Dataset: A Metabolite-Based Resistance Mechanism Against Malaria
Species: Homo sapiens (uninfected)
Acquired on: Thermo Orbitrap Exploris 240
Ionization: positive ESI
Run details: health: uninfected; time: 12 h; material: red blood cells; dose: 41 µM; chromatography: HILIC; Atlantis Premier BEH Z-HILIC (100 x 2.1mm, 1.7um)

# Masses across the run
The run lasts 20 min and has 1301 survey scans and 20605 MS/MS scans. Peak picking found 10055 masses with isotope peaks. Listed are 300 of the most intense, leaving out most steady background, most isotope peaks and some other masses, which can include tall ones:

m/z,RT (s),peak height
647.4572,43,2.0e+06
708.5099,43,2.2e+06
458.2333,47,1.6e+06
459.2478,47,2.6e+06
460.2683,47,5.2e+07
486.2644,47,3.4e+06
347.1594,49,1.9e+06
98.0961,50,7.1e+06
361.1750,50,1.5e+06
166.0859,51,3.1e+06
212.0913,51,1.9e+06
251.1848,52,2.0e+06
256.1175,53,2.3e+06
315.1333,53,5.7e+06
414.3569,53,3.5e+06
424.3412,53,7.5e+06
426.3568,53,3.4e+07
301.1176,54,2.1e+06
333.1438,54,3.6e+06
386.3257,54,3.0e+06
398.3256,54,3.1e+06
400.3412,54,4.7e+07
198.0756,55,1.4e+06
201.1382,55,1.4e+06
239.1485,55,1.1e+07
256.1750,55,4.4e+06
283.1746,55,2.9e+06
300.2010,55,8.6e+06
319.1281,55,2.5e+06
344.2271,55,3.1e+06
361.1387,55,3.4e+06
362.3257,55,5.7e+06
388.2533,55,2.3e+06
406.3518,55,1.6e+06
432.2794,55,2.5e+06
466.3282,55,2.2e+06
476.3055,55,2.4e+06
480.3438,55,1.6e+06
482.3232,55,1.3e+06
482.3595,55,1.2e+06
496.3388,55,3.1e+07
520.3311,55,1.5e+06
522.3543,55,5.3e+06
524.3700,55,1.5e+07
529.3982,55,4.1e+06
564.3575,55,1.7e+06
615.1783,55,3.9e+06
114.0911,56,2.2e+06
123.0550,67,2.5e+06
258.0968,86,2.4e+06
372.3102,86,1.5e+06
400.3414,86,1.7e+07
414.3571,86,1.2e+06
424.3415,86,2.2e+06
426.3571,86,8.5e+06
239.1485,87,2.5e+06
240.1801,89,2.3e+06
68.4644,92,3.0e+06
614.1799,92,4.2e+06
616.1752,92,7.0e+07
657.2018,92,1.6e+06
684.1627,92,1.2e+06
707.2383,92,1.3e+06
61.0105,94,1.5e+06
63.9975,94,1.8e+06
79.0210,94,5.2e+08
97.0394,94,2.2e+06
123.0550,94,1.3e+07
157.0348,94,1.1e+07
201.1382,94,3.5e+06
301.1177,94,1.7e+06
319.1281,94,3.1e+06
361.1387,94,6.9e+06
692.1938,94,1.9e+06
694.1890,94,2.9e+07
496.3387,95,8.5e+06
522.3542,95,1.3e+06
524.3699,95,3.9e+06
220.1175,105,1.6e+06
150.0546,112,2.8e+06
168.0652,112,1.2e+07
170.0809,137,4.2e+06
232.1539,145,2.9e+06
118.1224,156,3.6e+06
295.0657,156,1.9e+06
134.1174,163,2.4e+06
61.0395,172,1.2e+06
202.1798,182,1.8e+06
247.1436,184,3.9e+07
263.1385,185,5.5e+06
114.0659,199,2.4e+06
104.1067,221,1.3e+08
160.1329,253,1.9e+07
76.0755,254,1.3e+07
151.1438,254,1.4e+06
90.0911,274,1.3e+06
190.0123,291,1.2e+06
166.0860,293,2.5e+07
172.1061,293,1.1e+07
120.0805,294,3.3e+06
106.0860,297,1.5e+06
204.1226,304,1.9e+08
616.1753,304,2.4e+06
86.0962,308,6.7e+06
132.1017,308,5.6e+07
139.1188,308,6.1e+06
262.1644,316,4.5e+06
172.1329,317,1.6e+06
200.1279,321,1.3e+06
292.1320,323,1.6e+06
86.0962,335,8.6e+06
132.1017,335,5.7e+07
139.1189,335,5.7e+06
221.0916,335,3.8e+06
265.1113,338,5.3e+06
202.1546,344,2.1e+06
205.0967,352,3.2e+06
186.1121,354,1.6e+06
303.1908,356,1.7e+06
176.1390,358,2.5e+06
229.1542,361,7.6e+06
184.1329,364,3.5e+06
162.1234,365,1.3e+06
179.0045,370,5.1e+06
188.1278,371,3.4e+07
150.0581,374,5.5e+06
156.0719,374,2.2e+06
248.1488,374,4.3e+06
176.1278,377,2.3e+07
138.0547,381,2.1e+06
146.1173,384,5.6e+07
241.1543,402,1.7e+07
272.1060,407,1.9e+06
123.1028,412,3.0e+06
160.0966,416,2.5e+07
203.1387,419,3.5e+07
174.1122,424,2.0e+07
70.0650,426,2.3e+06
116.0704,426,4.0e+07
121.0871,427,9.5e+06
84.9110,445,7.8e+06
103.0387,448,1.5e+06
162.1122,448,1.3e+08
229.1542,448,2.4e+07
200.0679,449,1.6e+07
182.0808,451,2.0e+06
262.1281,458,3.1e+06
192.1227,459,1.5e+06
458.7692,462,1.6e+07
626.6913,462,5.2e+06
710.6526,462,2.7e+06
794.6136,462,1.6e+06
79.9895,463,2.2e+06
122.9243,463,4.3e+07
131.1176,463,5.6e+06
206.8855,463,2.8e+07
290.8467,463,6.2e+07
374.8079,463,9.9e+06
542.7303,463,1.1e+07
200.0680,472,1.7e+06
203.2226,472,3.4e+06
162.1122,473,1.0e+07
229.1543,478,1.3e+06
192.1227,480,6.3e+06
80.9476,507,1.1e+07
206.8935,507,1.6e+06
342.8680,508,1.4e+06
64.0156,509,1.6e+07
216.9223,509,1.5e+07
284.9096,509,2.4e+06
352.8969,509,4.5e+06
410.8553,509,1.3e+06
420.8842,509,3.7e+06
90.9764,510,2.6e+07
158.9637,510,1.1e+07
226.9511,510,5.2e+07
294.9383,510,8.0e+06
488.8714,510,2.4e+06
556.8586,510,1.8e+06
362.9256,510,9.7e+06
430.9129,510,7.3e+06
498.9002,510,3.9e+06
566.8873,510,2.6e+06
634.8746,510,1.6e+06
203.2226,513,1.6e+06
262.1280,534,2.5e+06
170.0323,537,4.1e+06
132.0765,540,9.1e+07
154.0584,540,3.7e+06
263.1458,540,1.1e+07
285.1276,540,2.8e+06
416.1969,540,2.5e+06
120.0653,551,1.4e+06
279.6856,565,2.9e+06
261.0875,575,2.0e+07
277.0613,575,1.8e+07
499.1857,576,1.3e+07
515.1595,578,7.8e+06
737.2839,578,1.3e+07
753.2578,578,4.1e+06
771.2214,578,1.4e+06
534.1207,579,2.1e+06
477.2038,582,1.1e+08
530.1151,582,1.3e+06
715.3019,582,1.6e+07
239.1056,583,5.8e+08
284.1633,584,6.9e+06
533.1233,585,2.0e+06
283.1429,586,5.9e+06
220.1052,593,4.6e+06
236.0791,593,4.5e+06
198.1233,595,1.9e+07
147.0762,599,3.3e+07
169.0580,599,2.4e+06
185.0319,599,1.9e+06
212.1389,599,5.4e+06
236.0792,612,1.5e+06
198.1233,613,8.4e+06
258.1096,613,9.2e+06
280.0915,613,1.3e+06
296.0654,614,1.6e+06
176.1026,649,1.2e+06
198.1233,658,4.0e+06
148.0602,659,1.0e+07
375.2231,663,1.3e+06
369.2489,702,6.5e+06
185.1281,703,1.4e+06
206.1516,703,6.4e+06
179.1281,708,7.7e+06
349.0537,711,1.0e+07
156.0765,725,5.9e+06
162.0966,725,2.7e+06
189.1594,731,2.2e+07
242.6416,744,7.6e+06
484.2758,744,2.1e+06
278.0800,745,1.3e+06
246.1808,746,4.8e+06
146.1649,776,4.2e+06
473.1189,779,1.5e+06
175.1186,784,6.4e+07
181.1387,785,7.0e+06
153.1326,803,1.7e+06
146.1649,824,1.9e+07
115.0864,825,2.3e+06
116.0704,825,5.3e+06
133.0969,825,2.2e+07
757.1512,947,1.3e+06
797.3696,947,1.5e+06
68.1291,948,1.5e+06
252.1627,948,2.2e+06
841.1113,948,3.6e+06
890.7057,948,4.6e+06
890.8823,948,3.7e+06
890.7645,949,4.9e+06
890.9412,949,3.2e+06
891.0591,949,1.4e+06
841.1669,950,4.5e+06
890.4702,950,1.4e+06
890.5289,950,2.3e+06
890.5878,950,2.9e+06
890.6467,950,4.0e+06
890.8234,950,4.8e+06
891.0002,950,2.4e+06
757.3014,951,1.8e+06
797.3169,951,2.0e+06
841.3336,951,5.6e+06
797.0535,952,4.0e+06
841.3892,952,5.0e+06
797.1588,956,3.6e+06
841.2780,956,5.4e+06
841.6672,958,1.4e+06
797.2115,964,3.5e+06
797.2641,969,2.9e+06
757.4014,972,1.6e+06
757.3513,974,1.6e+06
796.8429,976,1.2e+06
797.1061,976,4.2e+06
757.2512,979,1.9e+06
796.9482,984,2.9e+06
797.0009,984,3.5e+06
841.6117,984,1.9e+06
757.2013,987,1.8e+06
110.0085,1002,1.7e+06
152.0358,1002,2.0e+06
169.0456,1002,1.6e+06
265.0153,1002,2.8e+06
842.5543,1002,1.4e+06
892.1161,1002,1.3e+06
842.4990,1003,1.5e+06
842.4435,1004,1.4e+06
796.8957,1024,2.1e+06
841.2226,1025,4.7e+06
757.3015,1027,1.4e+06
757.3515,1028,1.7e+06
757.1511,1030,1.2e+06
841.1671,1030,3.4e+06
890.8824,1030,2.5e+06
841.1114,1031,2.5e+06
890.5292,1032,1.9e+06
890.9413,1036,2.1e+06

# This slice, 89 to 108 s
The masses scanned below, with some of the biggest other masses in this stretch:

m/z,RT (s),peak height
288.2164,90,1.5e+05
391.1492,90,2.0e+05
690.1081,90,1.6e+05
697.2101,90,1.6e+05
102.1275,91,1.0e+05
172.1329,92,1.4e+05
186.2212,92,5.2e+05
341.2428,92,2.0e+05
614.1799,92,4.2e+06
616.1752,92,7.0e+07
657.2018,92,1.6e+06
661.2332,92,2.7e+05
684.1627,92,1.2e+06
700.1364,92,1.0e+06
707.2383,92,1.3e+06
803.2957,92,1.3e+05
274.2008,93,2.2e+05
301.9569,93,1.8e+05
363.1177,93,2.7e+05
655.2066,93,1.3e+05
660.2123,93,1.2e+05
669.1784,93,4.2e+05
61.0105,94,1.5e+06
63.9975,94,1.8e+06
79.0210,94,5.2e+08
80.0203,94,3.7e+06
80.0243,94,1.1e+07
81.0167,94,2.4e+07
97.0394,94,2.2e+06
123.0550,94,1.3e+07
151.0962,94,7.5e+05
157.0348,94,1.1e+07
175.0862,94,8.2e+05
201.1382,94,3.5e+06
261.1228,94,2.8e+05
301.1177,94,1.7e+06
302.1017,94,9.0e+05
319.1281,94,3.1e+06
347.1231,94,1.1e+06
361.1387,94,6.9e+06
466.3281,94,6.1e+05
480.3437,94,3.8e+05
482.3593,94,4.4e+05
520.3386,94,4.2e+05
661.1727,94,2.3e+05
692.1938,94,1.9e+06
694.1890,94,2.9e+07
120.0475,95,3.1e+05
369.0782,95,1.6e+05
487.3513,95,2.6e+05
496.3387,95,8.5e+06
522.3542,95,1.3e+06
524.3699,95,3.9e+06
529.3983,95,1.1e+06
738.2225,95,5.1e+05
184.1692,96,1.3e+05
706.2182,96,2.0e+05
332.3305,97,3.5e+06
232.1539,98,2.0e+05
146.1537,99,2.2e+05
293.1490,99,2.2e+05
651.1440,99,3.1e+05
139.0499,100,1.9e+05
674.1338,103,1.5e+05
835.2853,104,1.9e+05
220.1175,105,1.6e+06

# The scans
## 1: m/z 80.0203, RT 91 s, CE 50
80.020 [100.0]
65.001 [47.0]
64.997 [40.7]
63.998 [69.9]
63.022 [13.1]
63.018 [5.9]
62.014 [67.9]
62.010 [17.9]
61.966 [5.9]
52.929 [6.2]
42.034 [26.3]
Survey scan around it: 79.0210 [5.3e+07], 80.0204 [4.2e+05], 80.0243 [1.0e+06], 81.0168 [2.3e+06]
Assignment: Unknown. The spectrum may be mixed.

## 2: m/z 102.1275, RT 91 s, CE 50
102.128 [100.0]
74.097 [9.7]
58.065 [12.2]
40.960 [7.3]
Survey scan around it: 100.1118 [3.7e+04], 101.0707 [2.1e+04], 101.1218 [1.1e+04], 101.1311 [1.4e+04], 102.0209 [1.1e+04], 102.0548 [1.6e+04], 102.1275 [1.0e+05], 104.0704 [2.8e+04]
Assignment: C6H16N+; most likely C6H15N as [M+H]+. No structure assigned. Estimated probability 0.84.
Peak assignments: 102.128 = C6H16N+ (precursor); 74.097 = C4H12N+; 58.065 = C3H8N+
Structure candidates for C6H15N [M+H]+, most likely first: Triethylamine, CCN(CC)CC: 0.38; hexylamine, CCCCCCN: 0.30; 1,3-Dimethylbutylamine, CC(C)CC(C)N: 0.07; something else: 0.25

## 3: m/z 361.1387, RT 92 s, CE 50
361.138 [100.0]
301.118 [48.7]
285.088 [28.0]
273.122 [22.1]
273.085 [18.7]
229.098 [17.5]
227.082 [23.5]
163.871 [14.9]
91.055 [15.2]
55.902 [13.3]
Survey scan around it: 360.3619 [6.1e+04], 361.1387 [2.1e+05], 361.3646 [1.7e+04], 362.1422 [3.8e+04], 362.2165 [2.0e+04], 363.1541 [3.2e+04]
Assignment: Ion formula C18H21N2O6+; adduct and structure open. This scan alone may not settle the call. Estimated probability 0.94.
Peak assignments: 361.138 = C18H21N2O6+ (precursor); 301.118 = C16H17N2O4+; 273.122 = C15H17N2O3+; 227.082 = C13H11N2O2+; 91.055 = C7H7+

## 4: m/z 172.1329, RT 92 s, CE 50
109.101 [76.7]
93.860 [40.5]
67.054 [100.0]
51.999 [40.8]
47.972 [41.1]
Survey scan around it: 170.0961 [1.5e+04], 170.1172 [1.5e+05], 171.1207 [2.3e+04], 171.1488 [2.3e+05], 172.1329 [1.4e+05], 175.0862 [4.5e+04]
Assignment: Ion formula C9H18NO2+; adduct and structure open. Estimated probability 0.99.
Peak assignments: 109.101 = C8H13+; 67.054 = C5H7+

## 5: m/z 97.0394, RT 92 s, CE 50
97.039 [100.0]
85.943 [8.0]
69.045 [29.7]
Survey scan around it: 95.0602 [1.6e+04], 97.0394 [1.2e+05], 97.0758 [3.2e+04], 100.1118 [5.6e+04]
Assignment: C4H5N2O+; most likely C4H4N2O as [M+H]+. No structure assigned. This scan alone may not settle the call. Estimated probability 0.91.
Peak assignments: 97.039 = C4H5N2O+ (precursor); 69.045 = C3H5N2+
Structure candidates for C4H4N2O [M+H]+, most likely first: 1H-imidazole-5-carbaldehyde, O=Cc1cnc[nH]1: 0.44; something else: 0.56

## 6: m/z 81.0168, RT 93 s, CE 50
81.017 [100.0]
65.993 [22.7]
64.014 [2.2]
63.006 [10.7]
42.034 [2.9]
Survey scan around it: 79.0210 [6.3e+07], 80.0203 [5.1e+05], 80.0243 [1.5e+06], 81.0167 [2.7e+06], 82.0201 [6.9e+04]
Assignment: Neutral losses: H2O to 63.006. Low-mass fragments fit 42.034 C2H4N+.

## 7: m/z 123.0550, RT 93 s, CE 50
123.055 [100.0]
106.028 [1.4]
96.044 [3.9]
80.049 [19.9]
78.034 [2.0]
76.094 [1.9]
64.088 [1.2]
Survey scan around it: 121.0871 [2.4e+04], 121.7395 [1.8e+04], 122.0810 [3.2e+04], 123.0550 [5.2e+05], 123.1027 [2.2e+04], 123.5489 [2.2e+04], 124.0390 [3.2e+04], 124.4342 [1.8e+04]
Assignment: Likely Nicotinamide, NC(=O)c1cccnc1 or a close isomer (C6H6N2O, [M+H]+). Estimated probability 0.72. Likely class: Pyridines and derivatives.
Peak assignments: 123.055 = C6H7N2O+ (precursor); 106.028 = C6H4NO+; 96.044 = C5H6NO+; 80.049 = C5H6N+; 78.034 = C5H4N+
Structure candidates for C6H6N2O [M+H]+, most likely first: Nicotinamide, NC(=O)c1cccnc1: 0.44; something else: 0.56

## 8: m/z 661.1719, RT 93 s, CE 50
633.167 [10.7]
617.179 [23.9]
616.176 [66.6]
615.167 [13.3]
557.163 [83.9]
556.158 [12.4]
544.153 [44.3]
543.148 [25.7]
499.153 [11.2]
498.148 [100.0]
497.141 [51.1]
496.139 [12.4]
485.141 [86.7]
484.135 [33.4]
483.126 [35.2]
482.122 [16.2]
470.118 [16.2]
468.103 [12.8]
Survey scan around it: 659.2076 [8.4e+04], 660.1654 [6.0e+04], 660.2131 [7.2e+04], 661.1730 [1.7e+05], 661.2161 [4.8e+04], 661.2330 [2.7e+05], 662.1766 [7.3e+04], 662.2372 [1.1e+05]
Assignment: Neutral losses: C6H8O6 to 485.141. The spectrum may be mixed.

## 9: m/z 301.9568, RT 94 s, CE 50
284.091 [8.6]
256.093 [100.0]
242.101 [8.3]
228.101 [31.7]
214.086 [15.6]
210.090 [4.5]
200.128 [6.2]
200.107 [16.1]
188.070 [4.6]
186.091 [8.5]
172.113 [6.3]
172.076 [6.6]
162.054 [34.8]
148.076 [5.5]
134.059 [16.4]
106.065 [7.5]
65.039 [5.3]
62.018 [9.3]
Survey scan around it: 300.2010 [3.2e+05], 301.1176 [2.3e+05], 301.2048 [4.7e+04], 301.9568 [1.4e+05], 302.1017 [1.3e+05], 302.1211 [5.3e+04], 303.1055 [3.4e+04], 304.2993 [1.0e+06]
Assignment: Low-mass fragments fit 65.039 C5H5+. The spectrum may be mixed.

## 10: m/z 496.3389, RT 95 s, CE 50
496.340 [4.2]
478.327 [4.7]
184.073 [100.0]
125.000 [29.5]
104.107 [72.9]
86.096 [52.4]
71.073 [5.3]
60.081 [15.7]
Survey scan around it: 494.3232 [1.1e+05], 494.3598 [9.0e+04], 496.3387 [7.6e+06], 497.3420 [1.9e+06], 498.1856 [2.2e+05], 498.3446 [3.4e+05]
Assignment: LPC 16:0, C24H50NO7P, [M+H]+; lysophosphatidylcholine by its class-specific fragments.
Peak assignments: 496.340 = C24H51NO7P+ (precursor); 184.073 = C5H15NO4P+; 125.000 = C2H6O4P+; 104.107 = C5H14NO+; 86.096 = C5H12N+; 60.081 = C3H10N+

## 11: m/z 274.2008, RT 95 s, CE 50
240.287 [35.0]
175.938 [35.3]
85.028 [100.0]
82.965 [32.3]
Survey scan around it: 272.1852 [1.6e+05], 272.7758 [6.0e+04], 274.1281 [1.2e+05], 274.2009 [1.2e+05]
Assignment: Ion formula C14H28NO4+; adduct and structure open. Some main peaks are unassigned, so the spectrum may be mixed.

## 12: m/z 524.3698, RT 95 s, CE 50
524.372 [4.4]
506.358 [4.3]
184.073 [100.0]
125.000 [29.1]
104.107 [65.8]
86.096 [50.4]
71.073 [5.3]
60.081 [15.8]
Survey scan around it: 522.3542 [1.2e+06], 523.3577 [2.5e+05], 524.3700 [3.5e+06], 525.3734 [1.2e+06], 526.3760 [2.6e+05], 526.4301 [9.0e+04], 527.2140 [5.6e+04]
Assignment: Level 3: LPC 18:0 | C26H54NO7P | [M+H]+.
Peak assignments: 524.372 = C26H55NO7P+ (precursor); 184.073 = C5H15NO4P+; 125.000 = C2H6O4P+; 104.107 = C5H14NO+; 86.096 = C5H12N+; 60.081 = C3H10N+

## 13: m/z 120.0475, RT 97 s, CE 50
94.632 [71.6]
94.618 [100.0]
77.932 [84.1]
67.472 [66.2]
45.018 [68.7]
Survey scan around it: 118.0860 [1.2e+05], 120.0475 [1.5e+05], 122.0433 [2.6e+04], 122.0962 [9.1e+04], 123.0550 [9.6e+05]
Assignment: Best ion formula, uncertain: C4H10NOS+. Another ion of the same compound would help confirm this. Some main peaks are unassigned, so the spectrum may be mixed.

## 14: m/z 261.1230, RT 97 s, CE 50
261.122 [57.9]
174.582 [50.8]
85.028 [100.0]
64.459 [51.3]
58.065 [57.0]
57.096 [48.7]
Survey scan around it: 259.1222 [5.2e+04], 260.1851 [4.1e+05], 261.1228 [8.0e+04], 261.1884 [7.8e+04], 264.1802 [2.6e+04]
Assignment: Best ion formula, uncertain: C14H17N2O3+. This scan alone may not settle the call. Estimated probability 0.87.
Peak assignments: 261.122 = C14H17N2O3+ (precursor); 85.028 = C4H5O2+; 58.065 = C3H8N+

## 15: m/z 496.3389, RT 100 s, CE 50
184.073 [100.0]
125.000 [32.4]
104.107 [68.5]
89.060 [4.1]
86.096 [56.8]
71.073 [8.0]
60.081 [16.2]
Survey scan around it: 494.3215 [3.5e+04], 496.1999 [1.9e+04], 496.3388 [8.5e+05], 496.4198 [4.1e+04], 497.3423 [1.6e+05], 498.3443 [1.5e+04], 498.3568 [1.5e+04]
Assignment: Level 3: LPC 16:0 | C24H50NO7P | [M+H]+.
Peak assignments: 184.073 = C5H15NO4P+; 125.000 = C2H6O4P+; 104.107 = C5H14NO+; 86.096 = C5H12N+; 60.081 = C3H10N+

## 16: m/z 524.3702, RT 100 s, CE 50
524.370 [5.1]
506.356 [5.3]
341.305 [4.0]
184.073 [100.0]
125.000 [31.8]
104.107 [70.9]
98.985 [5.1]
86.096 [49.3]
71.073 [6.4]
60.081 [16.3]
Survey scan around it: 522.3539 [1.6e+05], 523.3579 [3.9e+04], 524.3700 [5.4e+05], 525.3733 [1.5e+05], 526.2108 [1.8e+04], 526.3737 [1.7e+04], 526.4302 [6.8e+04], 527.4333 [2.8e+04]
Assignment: Lipid: LPC 18:0 (C26H54NO7P, [M+H]+).
Peak assignments: 524.370 = C26H55NO7P+ (precursor); 341.305 = C21H41O3+; 184.073 = C5H15NO4P+; 125.000 = C2H6O4P+; 104.107 = C5H14NO+; 98.985 = H4O4P+; 86.096 = C5H12N+; 60.081 = C3H10N+

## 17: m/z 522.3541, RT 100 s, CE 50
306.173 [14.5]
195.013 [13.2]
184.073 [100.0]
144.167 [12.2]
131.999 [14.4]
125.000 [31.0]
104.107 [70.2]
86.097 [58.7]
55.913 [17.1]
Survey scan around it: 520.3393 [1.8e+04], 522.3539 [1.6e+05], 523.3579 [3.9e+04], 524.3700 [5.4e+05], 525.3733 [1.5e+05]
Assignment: Fragments are those of a lysophosphatidylcholine. Mass fits LPC 18:1, C26H52NO7P, as [M+H]+.
Peak assignments: 184.073 = C5H15NO4P+; 125.000 = C2H6O4P+; 104.107 = C5H14NO+; 86.097 = C5H12N+

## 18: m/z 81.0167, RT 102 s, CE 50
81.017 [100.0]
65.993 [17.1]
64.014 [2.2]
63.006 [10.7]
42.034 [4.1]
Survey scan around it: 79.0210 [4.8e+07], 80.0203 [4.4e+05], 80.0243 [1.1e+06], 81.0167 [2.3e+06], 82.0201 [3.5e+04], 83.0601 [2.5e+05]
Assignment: Neutral losses: H2O to 63.006. Low-mass fragments fit 42.034 C2H4N+.

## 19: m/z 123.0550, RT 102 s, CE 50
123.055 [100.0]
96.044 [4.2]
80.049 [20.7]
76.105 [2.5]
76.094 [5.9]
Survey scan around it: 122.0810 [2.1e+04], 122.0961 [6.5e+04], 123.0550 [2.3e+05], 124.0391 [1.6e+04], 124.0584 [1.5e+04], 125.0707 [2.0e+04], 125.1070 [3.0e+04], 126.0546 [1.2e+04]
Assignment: [M+H]+ of C6H6N2O; a weak lead is Isonicotinamide, NC(=O)c1ccncc1 or something close to it. Estimated probability 0.53.
Peak assignments: 123.055 = C6H7N2O+ (precursor); 96.044 = C5H6NO+; 80.049 = C5H6N+

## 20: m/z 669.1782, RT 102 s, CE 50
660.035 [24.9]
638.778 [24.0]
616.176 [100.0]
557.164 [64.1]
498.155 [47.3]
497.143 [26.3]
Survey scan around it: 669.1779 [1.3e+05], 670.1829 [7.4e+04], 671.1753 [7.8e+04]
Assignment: Candidate ion formulas, none certain: C31H34NaO15+ 0.56. The first would be C31H34O15 as [M+Na]+. If C31H34NaO15+: assigned ions: 557.164 C28H29O12+, 497.143 C26H25O10+.

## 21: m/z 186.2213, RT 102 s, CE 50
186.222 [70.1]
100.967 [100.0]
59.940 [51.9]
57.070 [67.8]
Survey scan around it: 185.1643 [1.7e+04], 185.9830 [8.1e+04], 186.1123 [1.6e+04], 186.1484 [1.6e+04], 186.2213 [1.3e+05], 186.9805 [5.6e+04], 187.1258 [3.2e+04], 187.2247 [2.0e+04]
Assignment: Best ion formula, uncertain: C12H28N+. Some main peaks are unassigned, so the spectrum may be mixed.

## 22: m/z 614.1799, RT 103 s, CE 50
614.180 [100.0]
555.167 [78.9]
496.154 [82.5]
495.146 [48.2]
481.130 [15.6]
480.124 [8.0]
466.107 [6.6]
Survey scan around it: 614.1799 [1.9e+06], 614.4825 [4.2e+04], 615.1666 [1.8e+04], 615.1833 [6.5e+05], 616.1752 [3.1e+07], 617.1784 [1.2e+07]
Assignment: [2M+NH4]+ of C11H14N4O4S; a weak lead is 5'-Methylthioinosine, CSCC1OC(n2cnc3c(=O)[nH]cnc32)C(O)C1O or something close to it. Another ion of the same compound would help confirm this. Estimated probability 0.56.
Peak assignments: 614.180 = C22H32N9O8S2+ (precursor); 496.154 = C18H26N9O4S2+; 495.146 = C20H27N6O5S2+

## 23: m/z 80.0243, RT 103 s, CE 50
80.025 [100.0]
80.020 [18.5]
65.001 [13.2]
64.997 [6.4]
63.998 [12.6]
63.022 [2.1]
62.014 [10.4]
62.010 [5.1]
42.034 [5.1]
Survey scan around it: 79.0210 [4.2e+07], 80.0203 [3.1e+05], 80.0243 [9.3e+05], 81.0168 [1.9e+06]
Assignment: Ion formula C2H7OS+; adduct and structure open. What was isolated is the M+1 isotope of that ion.

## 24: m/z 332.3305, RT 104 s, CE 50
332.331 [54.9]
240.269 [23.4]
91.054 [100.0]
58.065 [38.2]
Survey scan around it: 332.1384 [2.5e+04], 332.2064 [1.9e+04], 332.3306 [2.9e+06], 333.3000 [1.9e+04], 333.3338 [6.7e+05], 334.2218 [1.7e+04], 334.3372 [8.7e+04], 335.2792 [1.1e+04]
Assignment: [M]+ of C23H42N: Benzyl-dimethyl-tetradecylammonium, CCCCCCCCCCCCCC[N+](C)(C)Cc1ccccc1, or an isomer much like it. Estimated probability 0.97. Likely class: Benzene and substituted derivatives.
Peak assignments: 332.331 = C23H42N+ (precursor); 240.269 = C16H34N+; 91.054 = C7H7+; 58.065 = C3H8N+

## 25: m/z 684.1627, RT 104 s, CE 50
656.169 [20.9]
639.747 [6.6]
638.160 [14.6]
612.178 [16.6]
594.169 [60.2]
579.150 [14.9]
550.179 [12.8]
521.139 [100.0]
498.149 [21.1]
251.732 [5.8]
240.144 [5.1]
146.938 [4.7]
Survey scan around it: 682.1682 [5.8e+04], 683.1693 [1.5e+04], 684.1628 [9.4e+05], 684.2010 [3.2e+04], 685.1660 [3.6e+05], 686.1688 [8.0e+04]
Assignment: Candidate ion formulas, none certain: C22H38NO21S+ 0.26. Neutral losses: CO to 656.169.

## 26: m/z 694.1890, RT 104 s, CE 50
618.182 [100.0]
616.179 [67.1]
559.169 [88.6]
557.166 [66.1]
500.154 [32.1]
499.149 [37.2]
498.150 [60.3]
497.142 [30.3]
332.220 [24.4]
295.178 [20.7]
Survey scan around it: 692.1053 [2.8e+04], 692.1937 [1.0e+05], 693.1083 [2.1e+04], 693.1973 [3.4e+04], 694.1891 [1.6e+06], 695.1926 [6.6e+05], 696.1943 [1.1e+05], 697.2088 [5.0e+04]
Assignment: No confident match or formula.

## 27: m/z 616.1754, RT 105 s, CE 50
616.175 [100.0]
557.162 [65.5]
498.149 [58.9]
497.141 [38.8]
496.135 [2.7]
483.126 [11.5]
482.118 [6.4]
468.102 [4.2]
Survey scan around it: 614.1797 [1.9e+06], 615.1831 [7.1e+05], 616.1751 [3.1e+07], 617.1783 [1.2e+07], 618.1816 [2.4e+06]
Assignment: Candidate ion formulas, none certain: C24H36NNaO14P+ 0.34.

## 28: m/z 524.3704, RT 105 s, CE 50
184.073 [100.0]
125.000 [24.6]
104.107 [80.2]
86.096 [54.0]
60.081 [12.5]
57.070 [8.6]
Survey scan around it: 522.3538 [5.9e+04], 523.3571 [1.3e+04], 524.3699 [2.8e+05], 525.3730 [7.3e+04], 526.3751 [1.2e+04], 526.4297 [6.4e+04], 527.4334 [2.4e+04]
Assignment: LPC 18:0, C26H54NO7P, [M+H]+; lysophosphatidylcholine by its class-specific fragments.
Peak assignments: 184.073 = C5H15NO4P+; 125.000 = C2H6O4P+; 104.107 = C5H14NO+; 86.096 = C5H12N+; 60.081 = C3H10N+; 57.070 = C4H9+

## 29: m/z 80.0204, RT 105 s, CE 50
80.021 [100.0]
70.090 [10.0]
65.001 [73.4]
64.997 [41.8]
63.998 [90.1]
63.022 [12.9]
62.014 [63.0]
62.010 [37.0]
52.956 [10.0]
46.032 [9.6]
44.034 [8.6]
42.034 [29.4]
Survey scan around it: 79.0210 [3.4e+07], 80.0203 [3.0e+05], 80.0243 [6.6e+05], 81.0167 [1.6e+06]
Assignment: Neutral losses: H2O to 62.010. The spectrum may be mixed.

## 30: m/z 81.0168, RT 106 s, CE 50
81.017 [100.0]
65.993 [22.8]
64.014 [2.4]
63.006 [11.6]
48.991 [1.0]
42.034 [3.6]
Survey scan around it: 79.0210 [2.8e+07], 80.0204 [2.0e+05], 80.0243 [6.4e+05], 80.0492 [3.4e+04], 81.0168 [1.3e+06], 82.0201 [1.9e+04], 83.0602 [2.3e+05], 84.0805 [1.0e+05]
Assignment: Neutral losses: H2O to 63.006. Low-mass fragments fit 42.034 C2H4N+.

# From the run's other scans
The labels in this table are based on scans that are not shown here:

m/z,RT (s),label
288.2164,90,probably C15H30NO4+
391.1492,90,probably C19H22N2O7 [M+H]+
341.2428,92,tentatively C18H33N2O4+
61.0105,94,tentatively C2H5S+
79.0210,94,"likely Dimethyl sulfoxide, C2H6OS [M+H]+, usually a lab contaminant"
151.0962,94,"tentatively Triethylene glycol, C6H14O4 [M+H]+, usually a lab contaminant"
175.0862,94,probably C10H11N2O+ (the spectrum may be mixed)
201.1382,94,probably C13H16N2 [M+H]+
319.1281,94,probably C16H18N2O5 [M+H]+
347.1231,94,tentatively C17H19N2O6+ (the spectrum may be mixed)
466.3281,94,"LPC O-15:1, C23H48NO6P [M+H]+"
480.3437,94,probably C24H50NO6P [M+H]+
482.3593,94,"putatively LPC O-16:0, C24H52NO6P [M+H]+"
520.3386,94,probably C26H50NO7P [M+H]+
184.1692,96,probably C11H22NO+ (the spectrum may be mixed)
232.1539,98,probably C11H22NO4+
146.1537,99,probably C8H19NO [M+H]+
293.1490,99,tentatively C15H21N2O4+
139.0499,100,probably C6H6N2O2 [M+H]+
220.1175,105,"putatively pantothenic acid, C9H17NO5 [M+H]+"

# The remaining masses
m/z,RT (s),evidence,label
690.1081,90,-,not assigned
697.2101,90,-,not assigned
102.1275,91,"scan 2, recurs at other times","probably C6H15N [M+H]+ (perhaps background, or a peak's tail)"
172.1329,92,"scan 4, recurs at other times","C9H18NO2+ (perhaps background, or a peak's tail)"
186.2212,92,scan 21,tentatively C12H28N+ (the spectrum may be mixed)
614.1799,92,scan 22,"tentatively 5'-Methylthioinosine or an isomer, C11H14N4O4S [2M+NH4]+"
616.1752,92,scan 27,not assigned
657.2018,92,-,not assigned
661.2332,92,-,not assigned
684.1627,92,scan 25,not assigned
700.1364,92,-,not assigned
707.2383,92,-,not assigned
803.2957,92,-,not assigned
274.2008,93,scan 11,probably C14H28NO4+ (the spectrum may be mixed)
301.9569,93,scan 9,not assigned
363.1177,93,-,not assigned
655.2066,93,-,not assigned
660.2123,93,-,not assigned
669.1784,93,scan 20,not assigned
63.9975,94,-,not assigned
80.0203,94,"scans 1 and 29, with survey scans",probably an isotope peak of 79.0210
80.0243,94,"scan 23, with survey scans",probably an isotope peak of 79.0210
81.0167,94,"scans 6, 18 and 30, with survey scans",probably an isotope peak of 79.0210
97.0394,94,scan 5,probably C4H4N2O [M+H]+
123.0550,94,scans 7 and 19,"likely Nicotinamide or an isomer, C6H6N2O [M+H]+"
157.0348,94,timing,"probably [2M+H]+ of the molecule that gives 79.0210 (likely Dimethyl sulfoxide), usually a lab contaminant"
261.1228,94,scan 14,tentatively C14H17N2O3+
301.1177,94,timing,probably [M+H-H2O]+ of the molecule that gives 319.1281 (C16H18N2O5)
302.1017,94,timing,probably [M+H-NH3]+ of the molecule that gives 319.1281 (C16H18N2O5)
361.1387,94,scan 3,probably C18H21N2O6+
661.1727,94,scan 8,not assigned
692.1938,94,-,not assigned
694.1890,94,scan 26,not assigned
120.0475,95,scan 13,tentatively C4H10NOS+ (the spectrum may be mixed)
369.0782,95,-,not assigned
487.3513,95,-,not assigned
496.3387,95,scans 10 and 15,"LPC 16:0, C24H50NO7P [M+H]+"
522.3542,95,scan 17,"LPC 18:1, C26H52NO7P [M+H]+"
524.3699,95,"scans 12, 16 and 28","LPC 18:0, C26H54NO7P [M+H]+"
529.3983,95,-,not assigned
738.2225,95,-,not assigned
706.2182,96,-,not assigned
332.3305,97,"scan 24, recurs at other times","Benzyl-dimethyl-tetradecylammonium or an isomer, C23H42N [M]+, usually a lab contaminant (perhaps background, or a peak's tail)"
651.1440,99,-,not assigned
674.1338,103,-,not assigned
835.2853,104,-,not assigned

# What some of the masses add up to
- At 94 s, 2 masses probably come from one molecule, likely Dimethyl sulfoxide (C2H6OS), usually a lab contaminant: 79.0210 [M+H]+ and 157.0348 [2M+H]+.
- At 94 s, 3 masses probably come from one molecule, C16H18N2O5: 319.1281 [M+H]+, 301.1177 [M+H-H2O]+ and 302.1017 [M+H-NH3]+.